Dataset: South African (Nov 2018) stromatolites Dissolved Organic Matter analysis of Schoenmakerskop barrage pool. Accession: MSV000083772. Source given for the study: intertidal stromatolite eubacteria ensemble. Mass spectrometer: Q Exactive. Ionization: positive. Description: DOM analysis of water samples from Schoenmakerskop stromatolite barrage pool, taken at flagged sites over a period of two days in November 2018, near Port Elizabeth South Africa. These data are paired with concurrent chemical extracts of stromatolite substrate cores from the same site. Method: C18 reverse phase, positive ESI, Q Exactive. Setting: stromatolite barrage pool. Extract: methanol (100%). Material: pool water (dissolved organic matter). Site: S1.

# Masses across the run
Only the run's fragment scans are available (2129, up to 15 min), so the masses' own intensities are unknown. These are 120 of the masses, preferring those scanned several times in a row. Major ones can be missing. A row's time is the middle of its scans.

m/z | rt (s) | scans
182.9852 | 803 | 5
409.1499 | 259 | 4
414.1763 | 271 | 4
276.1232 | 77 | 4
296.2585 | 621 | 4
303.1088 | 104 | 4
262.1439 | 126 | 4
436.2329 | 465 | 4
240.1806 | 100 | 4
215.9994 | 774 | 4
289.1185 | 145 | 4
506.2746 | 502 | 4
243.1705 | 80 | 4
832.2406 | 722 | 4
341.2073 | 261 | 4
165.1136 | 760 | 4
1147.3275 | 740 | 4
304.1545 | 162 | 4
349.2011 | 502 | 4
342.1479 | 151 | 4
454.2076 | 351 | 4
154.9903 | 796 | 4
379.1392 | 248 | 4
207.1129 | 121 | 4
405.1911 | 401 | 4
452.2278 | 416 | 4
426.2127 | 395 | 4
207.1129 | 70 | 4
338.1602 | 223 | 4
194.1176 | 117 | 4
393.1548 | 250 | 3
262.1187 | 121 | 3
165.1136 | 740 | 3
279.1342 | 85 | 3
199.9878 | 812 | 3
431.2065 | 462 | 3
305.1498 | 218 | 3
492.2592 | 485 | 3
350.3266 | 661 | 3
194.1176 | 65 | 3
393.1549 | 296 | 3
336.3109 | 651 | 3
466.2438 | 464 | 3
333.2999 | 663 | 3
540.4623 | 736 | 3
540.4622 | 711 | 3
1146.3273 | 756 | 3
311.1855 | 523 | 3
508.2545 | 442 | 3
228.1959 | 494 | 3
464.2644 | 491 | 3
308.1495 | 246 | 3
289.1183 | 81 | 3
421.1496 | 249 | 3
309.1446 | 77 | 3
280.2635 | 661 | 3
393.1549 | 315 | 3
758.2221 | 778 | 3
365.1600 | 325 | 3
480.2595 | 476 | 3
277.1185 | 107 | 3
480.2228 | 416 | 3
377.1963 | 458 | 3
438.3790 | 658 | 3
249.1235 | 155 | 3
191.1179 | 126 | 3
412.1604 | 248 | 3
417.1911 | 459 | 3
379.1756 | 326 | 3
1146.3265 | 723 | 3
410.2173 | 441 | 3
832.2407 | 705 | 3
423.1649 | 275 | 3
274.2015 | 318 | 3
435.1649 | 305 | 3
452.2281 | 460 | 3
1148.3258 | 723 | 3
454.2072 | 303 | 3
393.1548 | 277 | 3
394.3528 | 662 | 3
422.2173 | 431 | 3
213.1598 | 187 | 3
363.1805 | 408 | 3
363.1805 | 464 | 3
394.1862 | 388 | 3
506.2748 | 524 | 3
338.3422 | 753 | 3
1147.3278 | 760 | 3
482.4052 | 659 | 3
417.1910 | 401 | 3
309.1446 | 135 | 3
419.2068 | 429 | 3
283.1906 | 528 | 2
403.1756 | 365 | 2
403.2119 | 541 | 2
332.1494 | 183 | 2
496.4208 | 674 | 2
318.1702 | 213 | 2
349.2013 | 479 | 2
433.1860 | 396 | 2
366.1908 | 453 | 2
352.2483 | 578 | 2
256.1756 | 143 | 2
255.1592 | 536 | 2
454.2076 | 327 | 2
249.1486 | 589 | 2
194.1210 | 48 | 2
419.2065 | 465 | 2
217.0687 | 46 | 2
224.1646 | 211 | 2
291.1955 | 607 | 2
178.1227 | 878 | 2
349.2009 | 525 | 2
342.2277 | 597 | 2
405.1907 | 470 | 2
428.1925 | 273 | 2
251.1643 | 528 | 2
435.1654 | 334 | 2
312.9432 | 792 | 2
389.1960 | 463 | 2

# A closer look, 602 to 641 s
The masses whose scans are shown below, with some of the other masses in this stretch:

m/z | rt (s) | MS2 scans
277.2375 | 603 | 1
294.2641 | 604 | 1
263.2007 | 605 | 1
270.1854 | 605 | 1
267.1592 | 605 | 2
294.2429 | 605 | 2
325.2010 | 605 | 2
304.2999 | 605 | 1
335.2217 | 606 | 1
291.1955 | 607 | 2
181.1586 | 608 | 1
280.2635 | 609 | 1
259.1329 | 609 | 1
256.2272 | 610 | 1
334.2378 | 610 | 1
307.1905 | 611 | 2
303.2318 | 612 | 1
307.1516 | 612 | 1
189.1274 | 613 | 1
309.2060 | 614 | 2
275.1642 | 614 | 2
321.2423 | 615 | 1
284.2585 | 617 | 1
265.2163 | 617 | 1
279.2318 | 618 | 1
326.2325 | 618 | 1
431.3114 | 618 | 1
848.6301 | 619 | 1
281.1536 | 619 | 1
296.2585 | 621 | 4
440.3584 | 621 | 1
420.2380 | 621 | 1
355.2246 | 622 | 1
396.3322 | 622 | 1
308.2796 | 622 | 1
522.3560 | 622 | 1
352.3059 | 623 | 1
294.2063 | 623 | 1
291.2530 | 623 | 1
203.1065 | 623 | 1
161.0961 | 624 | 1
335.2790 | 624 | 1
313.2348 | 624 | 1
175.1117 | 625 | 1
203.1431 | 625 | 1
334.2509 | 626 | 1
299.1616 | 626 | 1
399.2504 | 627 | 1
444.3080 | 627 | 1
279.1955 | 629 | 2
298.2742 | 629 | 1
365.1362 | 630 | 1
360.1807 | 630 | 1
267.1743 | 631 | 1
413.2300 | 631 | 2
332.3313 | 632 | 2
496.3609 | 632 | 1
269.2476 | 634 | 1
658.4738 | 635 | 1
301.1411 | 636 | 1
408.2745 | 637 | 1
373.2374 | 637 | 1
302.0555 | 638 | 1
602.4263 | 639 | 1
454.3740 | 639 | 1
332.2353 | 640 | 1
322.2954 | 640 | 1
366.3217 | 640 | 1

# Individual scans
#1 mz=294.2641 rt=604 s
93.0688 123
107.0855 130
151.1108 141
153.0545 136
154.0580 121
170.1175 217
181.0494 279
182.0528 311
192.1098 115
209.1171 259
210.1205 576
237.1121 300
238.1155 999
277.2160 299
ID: Ion C15H36NO4+, likely [M+NH4]+ of C15H32O4; structure open. Much of the strong signal is not assigned to this ion.

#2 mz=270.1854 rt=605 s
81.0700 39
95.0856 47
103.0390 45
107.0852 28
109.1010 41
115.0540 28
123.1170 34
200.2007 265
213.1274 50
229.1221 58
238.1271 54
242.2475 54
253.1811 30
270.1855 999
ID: Ion formula probably C18H24NO+.

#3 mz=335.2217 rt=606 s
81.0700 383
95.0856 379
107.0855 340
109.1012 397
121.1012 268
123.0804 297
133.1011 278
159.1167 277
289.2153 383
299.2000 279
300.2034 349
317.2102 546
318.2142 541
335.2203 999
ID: Ion C20H31O4+, likely [M+H]+ of C20H30O4; structure open. Confidence 0.84.
Peak formulas, by exact mass: m/z 335.2203 C20H31O4+ (precursor) | m/z 317.2102 C20H29O3+ (loss of H2O) | m/z 299.2000 C20H27O2+ (loss of 2 H2O) | m/z 289.2153 C19H29O2+ (loss of CH2O2) | m/z 159.1167 C12H15+ (loss of C8H16O4) | m/z 133.1011 C10H13+ | m/z 123.0804 C8H11O+ | m/z 121.1012 C9H13+ | m/z 109.1012 C8H13+ | m/z 107.0855 C8H11+ | m/z 95.0856 C7H11+ | m/z 81.0700 C6H9+

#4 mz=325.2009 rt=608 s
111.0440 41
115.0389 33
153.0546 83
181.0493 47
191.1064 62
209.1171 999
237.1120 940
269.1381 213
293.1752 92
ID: Ion C18H29O5+, likely [M+H]+ of C18H28O5; structure open. Confidence 0.83.
Peak formulas, by exact mass: m/z 293.1752 C17H25O4+ (loss of CH4O) | m/z 269.1381 C14H21O5+ (loss of C4H8) | m/z 237.1120 C13H17O4+ (loss of C5H12O) | m/z 209.1171 C12H17O3+ (loss of C6H12O2) | m/z 191.1064 C12H15O2+ (loss of C6H14O3) | m/z 181.0493 C9H9O4+ (loss of C9H20O) | m/z 153.0546 C8H9O3+ (loss of C10H20O2) | m/z 111.0440 C6H7O2+

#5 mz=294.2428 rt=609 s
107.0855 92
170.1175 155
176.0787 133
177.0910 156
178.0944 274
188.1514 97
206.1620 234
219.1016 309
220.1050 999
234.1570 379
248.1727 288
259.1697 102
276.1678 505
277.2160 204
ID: Ion C18H32NO2+, likely [M+NH4]+ of C18H28O2; structure open. Much of the strong signal is not assigned to this ion.

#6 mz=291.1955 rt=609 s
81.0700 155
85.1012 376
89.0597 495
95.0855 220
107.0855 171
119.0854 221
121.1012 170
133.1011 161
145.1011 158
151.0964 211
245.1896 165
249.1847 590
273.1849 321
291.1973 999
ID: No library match. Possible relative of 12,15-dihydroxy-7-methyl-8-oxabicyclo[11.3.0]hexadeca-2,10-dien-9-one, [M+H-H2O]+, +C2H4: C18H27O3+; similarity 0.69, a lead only. No formula scored well. Losses from the precursor: H2O to 273.1849, C2H2O to 249.1847, CH2O2 to 245.1896. Fragments with one fitting formula: 145.1011 C11H13+, 133.1011 C10H13+, 121.1012 C9H13+, 119.0854 C9H11+, 107.0855 C8H11+, 95.0855 C7H11+, 89.0597 C4H9O2+, 85.1012 C6H13+, 81.0700 C6H9+. Possible markers: 89.0597 (polyethylene glycol unit).

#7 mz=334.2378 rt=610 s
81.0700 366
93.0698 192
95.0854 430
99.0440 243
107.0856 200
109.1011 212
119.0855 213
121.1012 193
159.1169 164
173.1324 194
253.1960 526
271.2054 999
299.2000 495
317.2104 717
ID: Ion C20H32NO3+, likely [M+NH4]+ of C20H28O3; structure open. Confidence 0.89.
Peak formulas, by exact mass: m/z 317.2104 C20H29O3+ (loss of NH3) | m/z 299.2000 C20H27O2+ (loss of H2O + NH3) | m/z 271.2054 C19H27O+ (loss of CH5NO2) | m/z 253.1960 C19H25+ | m/z 173.1324 C13H17+ (loss of C7H15NO3) | m/z 159.1169 C12H15+ (loss of C8H17NO3) | m/z 121.1012 C9H13+ | m/z 119.0855 C9H11+ | m/z 109.1011 C8H13+ | m/z 107.0856 C8H11+ | m/z 99.0440 C5H7O2+ | m/z 95.0854 C7H11+ | m/z 93.0698 C7H9+ | m/z 81.0700 C6H9+

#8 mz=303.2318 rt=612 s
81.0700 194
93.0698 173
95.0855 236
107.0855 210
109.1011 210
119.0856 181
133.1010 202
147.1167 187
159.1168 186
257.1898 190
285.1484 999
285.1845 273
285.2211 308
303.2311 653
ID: The ion is C20H31O2+. Confidence 1.00.
Peak formulas, by exact mass: m/z 303.2311 C20H31O2+ (precursor) | m/z 285.2211 C20H29O+ (loss of H2O) | m/z 257.1898 C18H25O+ (loss of C2H6O) | m/z 159.1168 C12H15+ (loss of C8H16O2) | m/z 147.1167 C11H15+ (loss of C9H16O2) | m/z 133.1010 C10H13+ (loss of C10H18O2) | m/z 119.0856 C9H11+ (loss of C11H20O2) | m/z 109.1011 C8H13+ (loss of C12H18O2) | m/z 107.0855 C8H11+ (loss of C12H20O2) | m/z 95.0855 C7H11+ | m/z 93.0698 C7H9+ | m/z 81.0700 C6H9+

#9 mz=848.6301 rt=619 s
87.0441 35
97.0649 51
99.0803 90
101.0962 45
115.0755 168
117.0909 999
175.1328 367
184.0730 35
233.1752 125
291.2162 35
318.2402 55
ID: [M+NH4]+ of C42H86O15, probably CC(O)COC(C)COC(C)COC(C)COC(C)COC(C)COC(C)COC(C)COC(C)COC(C)COC(C)COC(C)COC(C)COC(C)CO. Confidence 0.78.
Peak formulas, by exact mass: m/z 233.1752 C12H25O4+ | m/z 175.1328 C9H19O3+ | m/z 117.0909 C6H13O2+ | m/z 115.0755 C6H11O2+ | m/z 101.0962 C6H13O+ | m/z 99.0803 C6H11O+ | m/z 97.0649 C6H9O+
Candidates for C42H86O15 [M+NH4]+, with the chance of each: CC(O)COC(C)COC(C)COC(C)COC(C)COC(C)COC(C)COC(C)COC(C)COC(C)COC(C)COC(C)COC(C)COC(C)CO 0.78 | something else 0.22

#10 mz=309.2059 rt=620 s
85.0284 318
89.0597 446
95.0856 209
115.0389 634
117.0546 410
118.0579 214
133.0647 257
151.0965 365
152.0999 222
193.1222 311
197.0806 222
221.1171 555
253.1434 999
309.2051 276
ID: Ion C18H29O4+, likely [M+H]+ of C18H28O4; structure open. Confidence 0.82.
Peak formulas, by exact mass: m/z 309.2051 C18H29O4+ (precursor) | m/z 253.1434 C14H21O4+ (loss of C4H8) | m/z 221.1171 C13H17O3+ (loss of C5H12O) | m/z 197.0806 C10H13O4+ (loss of C8H16) | m/z 193.1222 C12H17O2+ (loss of C6H12O2) | m/z 151.0965 C6H15O4+ (loss of C12H14) | m/z 133.0647 C9H9O+ (loss of C9H20O3) | m/z 117.0546 C5H9O3+ (loss of C13H20O) | m/z 115.0389 C5H7O3+ (loss of C13H22O) | m/z 95.0856 C7H11+ | m/z 85.0284 C4H5O2+

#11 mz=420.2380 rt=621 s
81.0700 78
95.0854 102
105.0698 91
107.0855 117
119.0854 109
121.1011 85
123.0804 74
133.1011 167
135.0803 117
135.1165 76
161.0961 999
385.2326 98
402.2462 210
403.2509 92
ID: Ion formula probably C23H34NO6+. Confidence 0.83.
Peak formulas, by exact mass: m/z 161.0961 C11H13O+ | m/z 135.1165 C10H15+ | m/z 135.0803 C9H11O+ | m/z 133.1011 C10H13+ | m/z 123.0804 C8H11O+ | m/z 121.1011 C9H13+ | m/z 119.0854 C9H11+ | m/z 107.0855 C8H11+ | m/z 105.0698 C8H9+ | m/z 95.0854 C7H11+ | m/z 81.0700 C6H9+

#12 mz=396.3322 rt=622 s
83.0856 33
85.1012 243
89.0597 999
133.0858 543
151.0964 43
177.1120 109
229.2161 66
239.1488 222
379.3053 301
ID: Tentatively 2-[2-[2-[2-(2-decoxyethoxy)ethoxy]ethoxy]ethoxy]ethanol, CCCCCCCCCCOCCOCCOCCOCCOCCO or a related isomer (C20H42O6, [M+NH4]+). Confidence 0.51.
Peak formulas, by exact mass: m/z 379.3053 C20H43O6+ (loss of NH3) | m/z 239.1488 C10H23O6+ (loss of C10H23N) | m/z 177.1120 C8H17O4+ | m/z 151.0964 C6H15O4+ | m/z 133.0858 C6H13O3+ | m/z 89.0597 C4H9O2+ | m/z 85.1012 C6H13+

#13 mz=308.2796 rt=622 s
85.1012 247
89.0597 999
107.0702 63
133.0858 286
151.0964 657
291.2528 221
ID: Tentatively 2-[2-(2-decoxyethoxy)ethoxy]ethanol, CCCCCCCCCCOCCOCCOCCO or a related isomer (C16H34O4, [M+NH4]+). Confidence 0.56.
Peak formulas, by exact mass: m/z 291.2528 C16H35O4+ (loss of NH3) | m/z 151.0964 C6H15O4+ (loss of C10H23N) | m/z 107.0702 C4H11O3+ | m/z 85.1012 C6H13+

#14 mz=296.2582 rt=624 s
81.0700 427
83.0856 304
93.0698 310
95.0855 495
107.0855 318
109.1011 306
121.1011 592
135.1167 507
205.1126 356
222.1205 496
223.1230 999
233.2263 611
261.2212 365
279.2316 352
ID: The ion is C18H34NO2+. Confidence 0.96.
Peak formulas, by exact mass: m/z 279.2316 C18H31O2+ (loss of NH3) | m/z 261.2212 C18H29O+ (loss of H2O + NH3) | m/z 233.2263 C17H29+ (loss of CH5NO2) | m/z 135.1167 C10H15+ (loss of C8H19NO2) | m/z 121.1011 C9H13+ (loss of C9H21NO2) | m/z 109.1011 C8H13+ (loss of C10H21NO2) | m/z 107.0855 C8H11+ (loss of C10H23NO2) | m/z 95.0855 C7H11+ | m/z 93.0698 C7H9+ | m/z 83.0856 C6H11+ | m/z 81.0700 C6H9+

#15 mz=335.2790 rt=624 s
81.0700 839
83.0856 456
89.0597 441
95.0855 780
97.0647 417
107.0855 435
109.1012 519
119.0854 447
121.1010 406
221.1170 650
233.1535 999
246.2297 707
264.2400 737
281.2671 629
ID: Ion C18H39O5+, likely [M+H]+ of C18H38O5; structure open. This scan alone may not settle the call. Confidence 0.86.
Peak formulas, by exact mass: m/z 121.1010 C9H13+ | m/z 119.0854 C9H11+ | m/z 109.1012 C8H13+ | m/z 107.0855 C8H11+ | m/z 97.0647 C6H9O+ | m/z 95.0855 C7H11+ | m/z 83.0856 C6H11+ | m/z 81.0700 C6H9+

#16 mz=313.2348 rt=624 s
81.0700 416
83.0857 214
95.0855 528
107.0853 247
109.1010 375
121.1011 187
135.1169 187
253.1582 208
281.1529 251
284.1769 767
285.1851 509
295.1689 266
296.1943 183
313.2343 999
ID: Elutes with scan 13, and together they fit one molecule, C16H34O4, as [M+NH4]+ there and [M+Na]+ here. The ion is then C16H34NaO4+.

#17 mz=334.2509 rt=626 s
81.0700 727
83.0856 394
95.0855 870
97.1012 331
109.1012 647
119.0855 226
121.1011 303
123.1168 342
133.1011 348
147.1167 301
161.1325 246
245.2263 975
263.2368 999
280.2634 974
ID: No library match. No formula scored well. Fragments with one fitting formula: 161.1325 C12H17+, 147.1167 C11H15+, 133.1011 C10H13+, 123.1168 C9H15+, 121.1011 C9H13+, 119.0855 C9H11+, 109.1012 C8H13+, 97.1012 C7H13+, 95.0855 C7H11+, 83.0856 C6H11+, 81.0700 C6H9+.

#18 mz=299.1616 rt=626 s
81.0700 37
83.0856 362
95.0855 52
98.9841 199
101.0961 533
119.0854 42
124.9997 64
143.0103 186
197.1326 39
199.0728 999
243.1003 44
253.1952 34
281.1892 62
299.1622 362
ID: Likely Bis(2-butoxyethyl) hydrogen phosphate, CCCCOCCOP(=O)(O)OCCOCCCC or a close isomer (C12H27O6P, [M+H]+). Confidence 0.83.
Peak formulas, by exact mass: m/z 299.1622 C12H28O6P+ (precursor) | m/z 199.0728 C6H16O5P+ (loss of C6H12O) | m/z 143.0103 C2H8O5P+ (loss of C10H20O) | m/z 124.9997 C2H6O4P+ (loss of C10H22O2) | m/z 119.0854 C9H11+ | m/z 101.0961 C6H13O+ (loss of C6H15O5P) | m/z 98.9841 H4O4P+ | m/z 95.0855 C7H11+ | m/z 83.0856 C6H11+
Candidates for C12H27O6P [M+H]+, with the chance of each: Bis(2-butoxyethyl) hydrogen phosphate, CCCCOCCOP(=O)(O)OCCOCCCC 0.31 | something else 0.69

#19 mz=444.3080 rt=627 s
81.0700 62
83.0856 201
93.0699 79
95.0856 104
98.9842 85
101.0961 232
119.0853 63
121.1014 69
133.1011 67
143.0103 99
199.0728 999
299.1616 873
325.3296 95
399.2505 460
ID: Ion C20H47NO7P+, likely [M+NH4]+ of C20H43O7P; structure open. This scan alone may not settle the call. Confidence 0.78.
Peak formulas, by exact mass: m/z 399.2505 C18H40O7P+ (loss of C2H7N) | m/z 299.1616 C12H28O6P+ (loss of C8H19NO) | m/z 199.0728 C6H16O5P+ | m/z 143.0103 C2H8O5P+ | m/z 133.1011 C10H13+ | m/z 121.1014 C9H13+ | m/z 119.0853 C9H11+ | m/z 101.0961 C6H13O+ | m/z 98.9842 H4O4P+ | m/z 95.0856 C7H11+ | m/z 93.0699 C7H9+ | m/z 83.0856 C6H11+ | m/z 81.0700 C6H9+

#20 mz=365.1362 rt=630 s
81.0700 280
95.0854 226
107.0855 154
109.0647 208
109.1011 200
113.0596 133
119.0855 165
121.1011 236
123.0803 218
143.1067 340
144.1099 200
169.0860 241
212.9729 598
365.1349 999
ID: The ion is C20H22NaO5+. This ion alone may not settle the call. Confidence 0.95.
Peak formulas, by exact mass: m/z 365.1349 C20H22NaO5+ (precursor) | m/z 169.0860 C9H13O3+ (loss of C11H9NaO2) | m/z 143.1067 C8H15O2+ | m/z 123.0803 C8H11O+ | m/z 121.1011 C9H13+ | m/z 119.0855 C9H11+ | m/z 113.0596 C6H9O2+ | m/z 109.1011 C8H13+ | m/z 109.0647 C7H9O+ | m/z 107.0855 C8H11+ | m/z 95.0854 C7H11+ | m/z 81.0700 C6H9+

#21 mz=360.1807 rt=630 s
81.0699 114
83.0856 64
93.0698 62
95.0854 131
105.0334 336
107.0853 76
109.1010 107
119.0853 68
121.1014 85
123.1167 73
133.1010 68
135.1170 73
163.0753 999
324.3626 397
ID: [M+NH4]+ of C20H22O5; best candidate, uncertain: Di(propylene glycol) dibenzoate, CC(COCC(C)OC(=O)c1ccccc1)OC(=O)c1ccccc1. Confidence 0.50.
Peak formulas, by exact mass: m/z 163.0753 C10H11O2+ (loss of C10H15NO3) | m/z 135.1170 C10H15+ | m/z 133.1010 C10H13+ | m/z 123.1167 C9H15+ | m/z 121.1014 C9H13+ | m/z 119.0853 C9H11+ | m/z 109.1010 C8H13+ | m/z 107.0853 C8H11+ | m/z 105.0334 C7H5O+ | m/z 95.0854 C7H11+ | m/z 93.0698 C7H9+ | m/z 83.0856 C6H11+ | m/z 81.0699 C6H9+
Candidates for C20H22O5 [M+NH4]+, with the chance of each: Di(propylene glycol) dibenzoate, CC(COCC(C)OC(=O)c1ccccc1)OC(=O)c1ccccc1 0.50 | 2-(2-benzoyloxypropoxy)propyl benzoate, CC(COC(=O)c1ccccc1)OCC(C)OC(=O)c1ccccc1 0.17 | 3-(3-benzoyloxypropoxy)propyl benzoate, O=C(OCCCOCCCOC(=O)c1ccccc1)c1ccccc1 0.06 | 2-(1-benzoyloxypropan-2-yloxy)propyl benzoate, CC(COC(=O)c1ccccc1)OC(C)COC(=O)c1ccccc1 0.05 | 3-(2-benzoyloxypropoxy)propyl benzoate, CC(COCCCOC(=O)c1ccccc1)OC(=O)c1ccccc1 0.04 | something else 0.18

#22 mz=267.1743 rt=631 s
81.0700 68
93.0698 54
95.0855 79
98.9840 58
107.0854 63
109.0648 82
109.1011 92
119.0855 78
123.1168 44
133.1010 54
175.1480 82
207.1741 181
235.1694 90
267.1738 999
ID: Ion formula probably C19H23O+. Confidence 0.86.
Peak formulas, by exact mass: m/z 267.1738 C19H23O+ (precursor) | m/z 175.1480 C13H19+ (loss of C6H4O) | m/z 133.1010 C10H13+ (loss of C9H10O) | m/z 123.1168 C9H15+ (loss of C10H8O) | m/z 119.0855 C9H11+ (loss of C10H12O) | m/z 109.1011 C8H13+ (loss of C11H10O) | m/z 109.0648 C7H9O+ (loss of C12H14) | m/z 107.0854 C8H11+ (loss of C11H12O) | m/z 95.0855 C7H11+ (loss of C12H12O) | m/z 93.0698 C7H9+ (loss of C12H14O) | m/z 81.0700 C6H9+ (loss of C13H14O)

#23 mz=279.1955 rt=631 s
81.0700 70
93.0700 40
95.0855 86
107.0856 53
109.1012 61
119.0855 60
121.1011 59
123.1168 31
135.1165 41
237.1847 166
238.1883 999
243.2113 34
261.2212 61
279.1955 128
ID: Ion formula probably C17H27O3+. Much of the strong signal is not assigned to this ion.

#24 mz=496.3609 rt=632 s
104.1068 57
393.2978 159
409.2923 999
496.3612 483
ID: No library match. Candidate ion formulas, none certain: C26H51NNaO6+, score 0.08. Fragments with one fitting formula: 104.1068 C5H14NO+.

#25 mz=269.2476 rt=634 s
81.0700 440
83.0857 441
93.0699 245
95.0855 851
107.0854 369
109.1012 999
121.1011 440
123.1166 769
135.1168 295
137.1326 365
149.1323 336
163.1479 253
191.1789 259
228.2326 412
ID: Ion C17H33O2+, likely [M+H]+ of C17H32O2; structure open. Confidence 0.87.
Peak formulas, by exact mass: m/z 191.1789 C14H23+ | m/z 137.1326 C10H17+ (loss of C7H16O2) | m/z 135.1168 C10H15+ | m/z 123.1166 C9H15+ (loss of C8H18O2) | m/z 121.1011 C9H13+ | m/z 109.1012 C8H13+ (loss of C9H20O2) | m/z 107.0854 C8H11+ | m/z 95.0855 C7H11+ (loss of C10H22O2) | m/z 93.0699 C7H9+ | m/z 83.0857 C6H11+ (loss of C11H22O2) | m/z 81.0700 C6H9+ (loss of C11H24O2)

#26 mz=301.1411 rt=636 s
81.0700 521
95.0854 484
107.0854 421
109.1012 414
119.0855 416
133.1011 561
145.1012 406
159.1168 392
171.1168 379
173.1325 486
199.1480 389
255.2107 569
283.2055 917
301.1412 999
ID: Ion formula probably C16H22NaO4+. This scan alone may not settle the call. Confidence 0.79.
Peak formulas, by exact mass: m/z 301.1412 C16H22NaO4+ (precursor) | m/z 199.1480 C15H19+ (loss of CH3NaO4) | m/z 173.1325 C13H17+ (loss of C3H5NaO4) | m/z 171.1168 C13H15+ (loss of C3H7NaO4) | m/z 159.1168 C12H15+ (loss of C4H7NaO4) | m/z 145.1012 C11H13+ (loss of C5H9NaO4) | m/z 133.1011 C10H13+ (loss of C6H9NaO4) | m/z 119.0855 C9H11+ (loss of C7H11NaO4) | m/z 109.1012 C8H13+ (loss of C8H9NaO4) | m/z 107.0854 C8H11+ (loss of C8H11NaO4) | m/z 95.0854 C7H11+ | m/z 81.0700 C6H9+

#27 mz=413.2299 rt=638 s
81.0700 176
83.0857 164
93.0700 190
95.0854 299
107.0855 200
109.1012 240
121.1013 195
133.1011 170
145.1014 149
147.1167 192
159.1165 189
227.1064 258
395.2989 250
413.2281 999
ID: Ion formula probably C23H34NaO5+. Confidence 0.58.
Peak formulas, by exact mass: m/z 413.2281 C23H34NaO5+ (precursor) | m/z 227.1064 C15H15O2+ | m/z 159.1165 C12H15+ | m/z 147.1167 C11H15+ | m/z 145.1014 C11H13+ | m/z 133.1011 C10H13+ | m/z 121.1013 C9H13+ | m/z 109.1012 C8H13+ | m/z 107.0855 C8H11+ | m/z 95.0854 C7H11+ | m/z 93.0700 C7H9+ | m/z 83.0857 C6H11+ | m/z 81.0700 C6H9+

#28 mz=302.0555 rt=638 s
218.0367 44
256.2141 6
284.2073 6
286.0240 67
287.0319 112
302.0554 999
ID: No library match. Candidate ion formulas, none certain: C14H12ClF3NO+, score 0.15.

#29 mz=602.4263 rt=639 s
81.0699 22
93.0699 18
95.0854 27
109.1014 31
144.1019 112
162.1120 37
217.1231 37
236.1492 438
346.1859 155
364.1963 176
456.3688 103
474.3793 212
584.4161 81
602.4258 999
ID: Ion formula probably C32H60NO9+.
Peak formulas, by exact mass: m/z 602.4258 C32H60NO9+ (precursor) | m/z 584.4161 C32H58NO8+ (loss of H2O) | m/z 474.3793 C26H52NO6+ (loss of C6H8O3) | m/z 456.3688 C26H50NO5+ (loss of C6H10O4) | m/z 364.1963 C16H30NO8+ | m/z 346.1859 C16H28NO7+ | m/z 236.1492 C10H22NO5+ | m/z 217.1231 C14H17O2+ | m/z 162.1120 C7H16NO3+ | m/z 144.1019 C7H14NO2+ | m/z 109.1014 C8H13+ | m/z 95.0854 C7H11+ | m/z 93.0699 C7H9+ | m/z 81.0699 C6H9+

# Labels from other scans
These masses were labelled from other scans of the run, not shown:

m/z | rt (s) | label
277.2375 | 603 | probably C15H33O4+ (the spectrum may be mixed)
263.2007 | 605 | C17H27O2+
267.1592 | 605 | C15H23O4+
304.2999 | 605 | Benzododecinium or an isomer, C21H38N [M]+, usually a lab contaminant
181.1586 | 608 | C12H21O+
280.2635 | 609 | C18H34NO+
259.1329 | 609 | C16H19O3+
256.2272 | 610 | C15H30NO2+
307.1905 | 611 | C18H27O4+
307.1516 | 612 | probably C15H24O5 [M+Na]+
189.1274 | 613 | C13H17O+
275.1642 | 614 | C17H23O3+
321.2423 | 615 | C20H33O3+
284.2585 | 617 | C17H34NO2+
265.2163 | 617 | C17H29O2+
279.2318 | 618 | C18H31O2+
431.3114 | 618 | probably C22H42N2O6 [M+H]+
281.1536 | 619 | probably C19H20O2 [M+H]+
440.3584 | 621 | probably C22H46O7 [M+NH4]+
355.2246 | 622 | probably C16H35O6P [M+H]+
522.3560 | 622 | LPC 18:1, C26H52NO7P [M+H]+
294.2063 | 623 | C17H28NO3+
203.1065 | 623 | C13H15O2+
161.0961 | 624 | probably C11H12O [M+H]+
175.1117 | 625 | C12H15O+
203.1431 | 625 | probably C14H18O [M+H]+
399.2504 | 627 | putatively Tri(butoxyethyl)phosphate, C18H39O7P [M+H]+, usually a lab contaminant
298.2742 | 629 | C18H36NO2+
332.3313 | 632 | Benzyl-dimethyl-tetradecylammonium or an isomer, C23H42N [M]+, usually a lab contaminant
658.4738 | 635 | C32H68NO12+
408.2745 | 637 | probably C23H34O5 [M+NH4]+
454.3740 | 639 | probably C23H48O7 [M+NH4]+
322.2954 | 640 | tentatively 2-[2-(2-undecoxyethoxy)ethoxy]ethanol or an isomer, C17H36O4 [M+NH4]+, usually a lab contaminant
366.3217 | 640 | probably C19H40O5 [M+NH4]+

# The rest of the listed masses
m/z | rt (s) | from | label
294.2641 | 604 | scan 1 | probably C15H32O4 [M+NH4]+ (the spectrum may be mixed)
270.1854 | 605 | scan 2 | tentatively C18H24NO+
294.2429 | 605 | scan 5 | probably C18H28O2 [M+NH4]+ (the spectrum may be mixed)
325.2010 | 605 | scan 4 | probably C18H28O5 [M+H]+
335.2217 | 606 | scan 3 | probably C20H30O4 [M+H]+
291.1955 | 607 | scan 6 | no label
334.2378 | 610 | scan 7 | probably C20H28O3 [M+NH4]+
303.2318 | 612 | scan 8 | C20H31O2+
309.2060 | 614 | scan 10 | probably C18H28O4 [M+H]+
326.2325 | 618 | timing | probably [M+NH4]+ of the molecule that gives 309.2060 (C18H28O4)
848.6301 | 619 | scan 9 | likely CC(O)COC(C)COC(C)COC(C)COC(C)COC(C)COC(C)COC(C)COC(C)COC(C)COC(C)COC(C)COC(C)COC(C)CO, C42H86O15 [M+NH4]+, usually a lab contaminant
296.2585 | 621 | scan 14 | C18H34NO2+
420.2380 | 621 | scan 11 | tentatively C23H34NO6+
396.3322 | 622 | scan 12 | tentatively 2-[2-[2-[2-(2-decoxyethoxy)ethoxy]ethoxy]ethoxy]ethanol or an isomer, C20H42O6 [M+NH4]+, usually a lab contaminant
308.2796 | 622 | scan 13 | tentatively 2-[2-(2-decoxyethoxy)ethoxy]ethanol or an isomer, C16H34O4 [M+NH4]+, usually a lab contaminant
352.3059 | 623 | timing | probably [M+NH4]+ of the molecule that gives 335.2790 (C18H38O5)
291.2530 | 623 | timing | probably [M+H]+ of the molecule that gives 308.2796 (tentatively 2-[2-(2-decoxyethoxy)ethoxy]ethanol or an isomer), usually a lab contaminant
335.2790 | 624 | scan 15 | probably C18H38O5 [M+H]+
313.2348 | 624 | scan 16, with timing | probably [M+Na]+ of the molecule that gives 308.2796 (tentatively 2-[2-(2-decoxyethoxy)ethoxy]ethanol or an isomer), usually a lab contaminant
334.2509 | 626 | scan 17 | no label
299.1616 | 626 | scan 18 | likely Bis(2-butoxyethyl) hydrogen phosphate or an isomer, C12H27O6P [M+H]+, usually a lab contaminant
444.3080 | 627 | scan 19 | probably C20H43O7P [M+NH4]+
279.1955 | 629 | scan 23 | tentatively C17H27O3+ (the spectrum may be mixed)
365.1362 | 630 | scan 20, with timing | probably [M+Na]+ of the molecule that gives 360.1807 (tentatively Di(propylene glycol) dibenzoate), usually a lab contaminant
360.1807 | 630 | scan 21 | tentatively Di(propylene glycol) dibenzoate, C20H22O5 [M+NH4]+, usually a lab contaminant
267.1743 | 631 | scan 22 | tentatively C19H23O+
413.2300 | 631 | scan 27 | tentatively C23H34NaO5+
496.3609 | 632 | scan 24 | no label
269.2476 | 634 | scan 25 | probably C17H32O2 [M+H]+
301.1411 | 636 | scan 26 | tentatively C16H22NaO4+
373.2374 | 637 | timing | probably [M+H-H2O]+ of the molecule that gives 408.2745 (C23H34O5)
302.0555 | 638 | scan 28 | no label
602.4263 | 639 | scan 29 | tentatively C32H60NO9+
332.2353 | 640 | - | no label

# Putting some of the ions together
- At 614 s, 2 masses probably come from one molecule, C18H28O4: 309.2060 [M+H]+ and 326.2325 [M+NH4]+.
- At 622 s, 3 masses probably come from one molecule, tentatively 2-[2-(2-decoxyethoxy)ethoxy]ethanol or an isomer (C16H34O4), usually a lab contaminant: 308.2796 [M+NH4]+, 291.2530 [M+H]+ and 313.2348 [M+Na]+.
- At 624 s, 2 masses probably come from one molecule, C18H38O5: 335.2790 [M+H]+ and 352.3059 [M+NH4]+.
- At 630 s, 2 masses probably come from one molecule, tentatively Di(propylene glycol) dibenzoate (C20H22O5), usually a lab contaminant: 360.1807 [M+NH4]+ and 365.1362 [M+Na]+.
- At 637 s, 2 masses probably come from one molecule, C23H34O5: 408.2745 [M+NH4]+ and 373.2374 [M+H-H2O]+.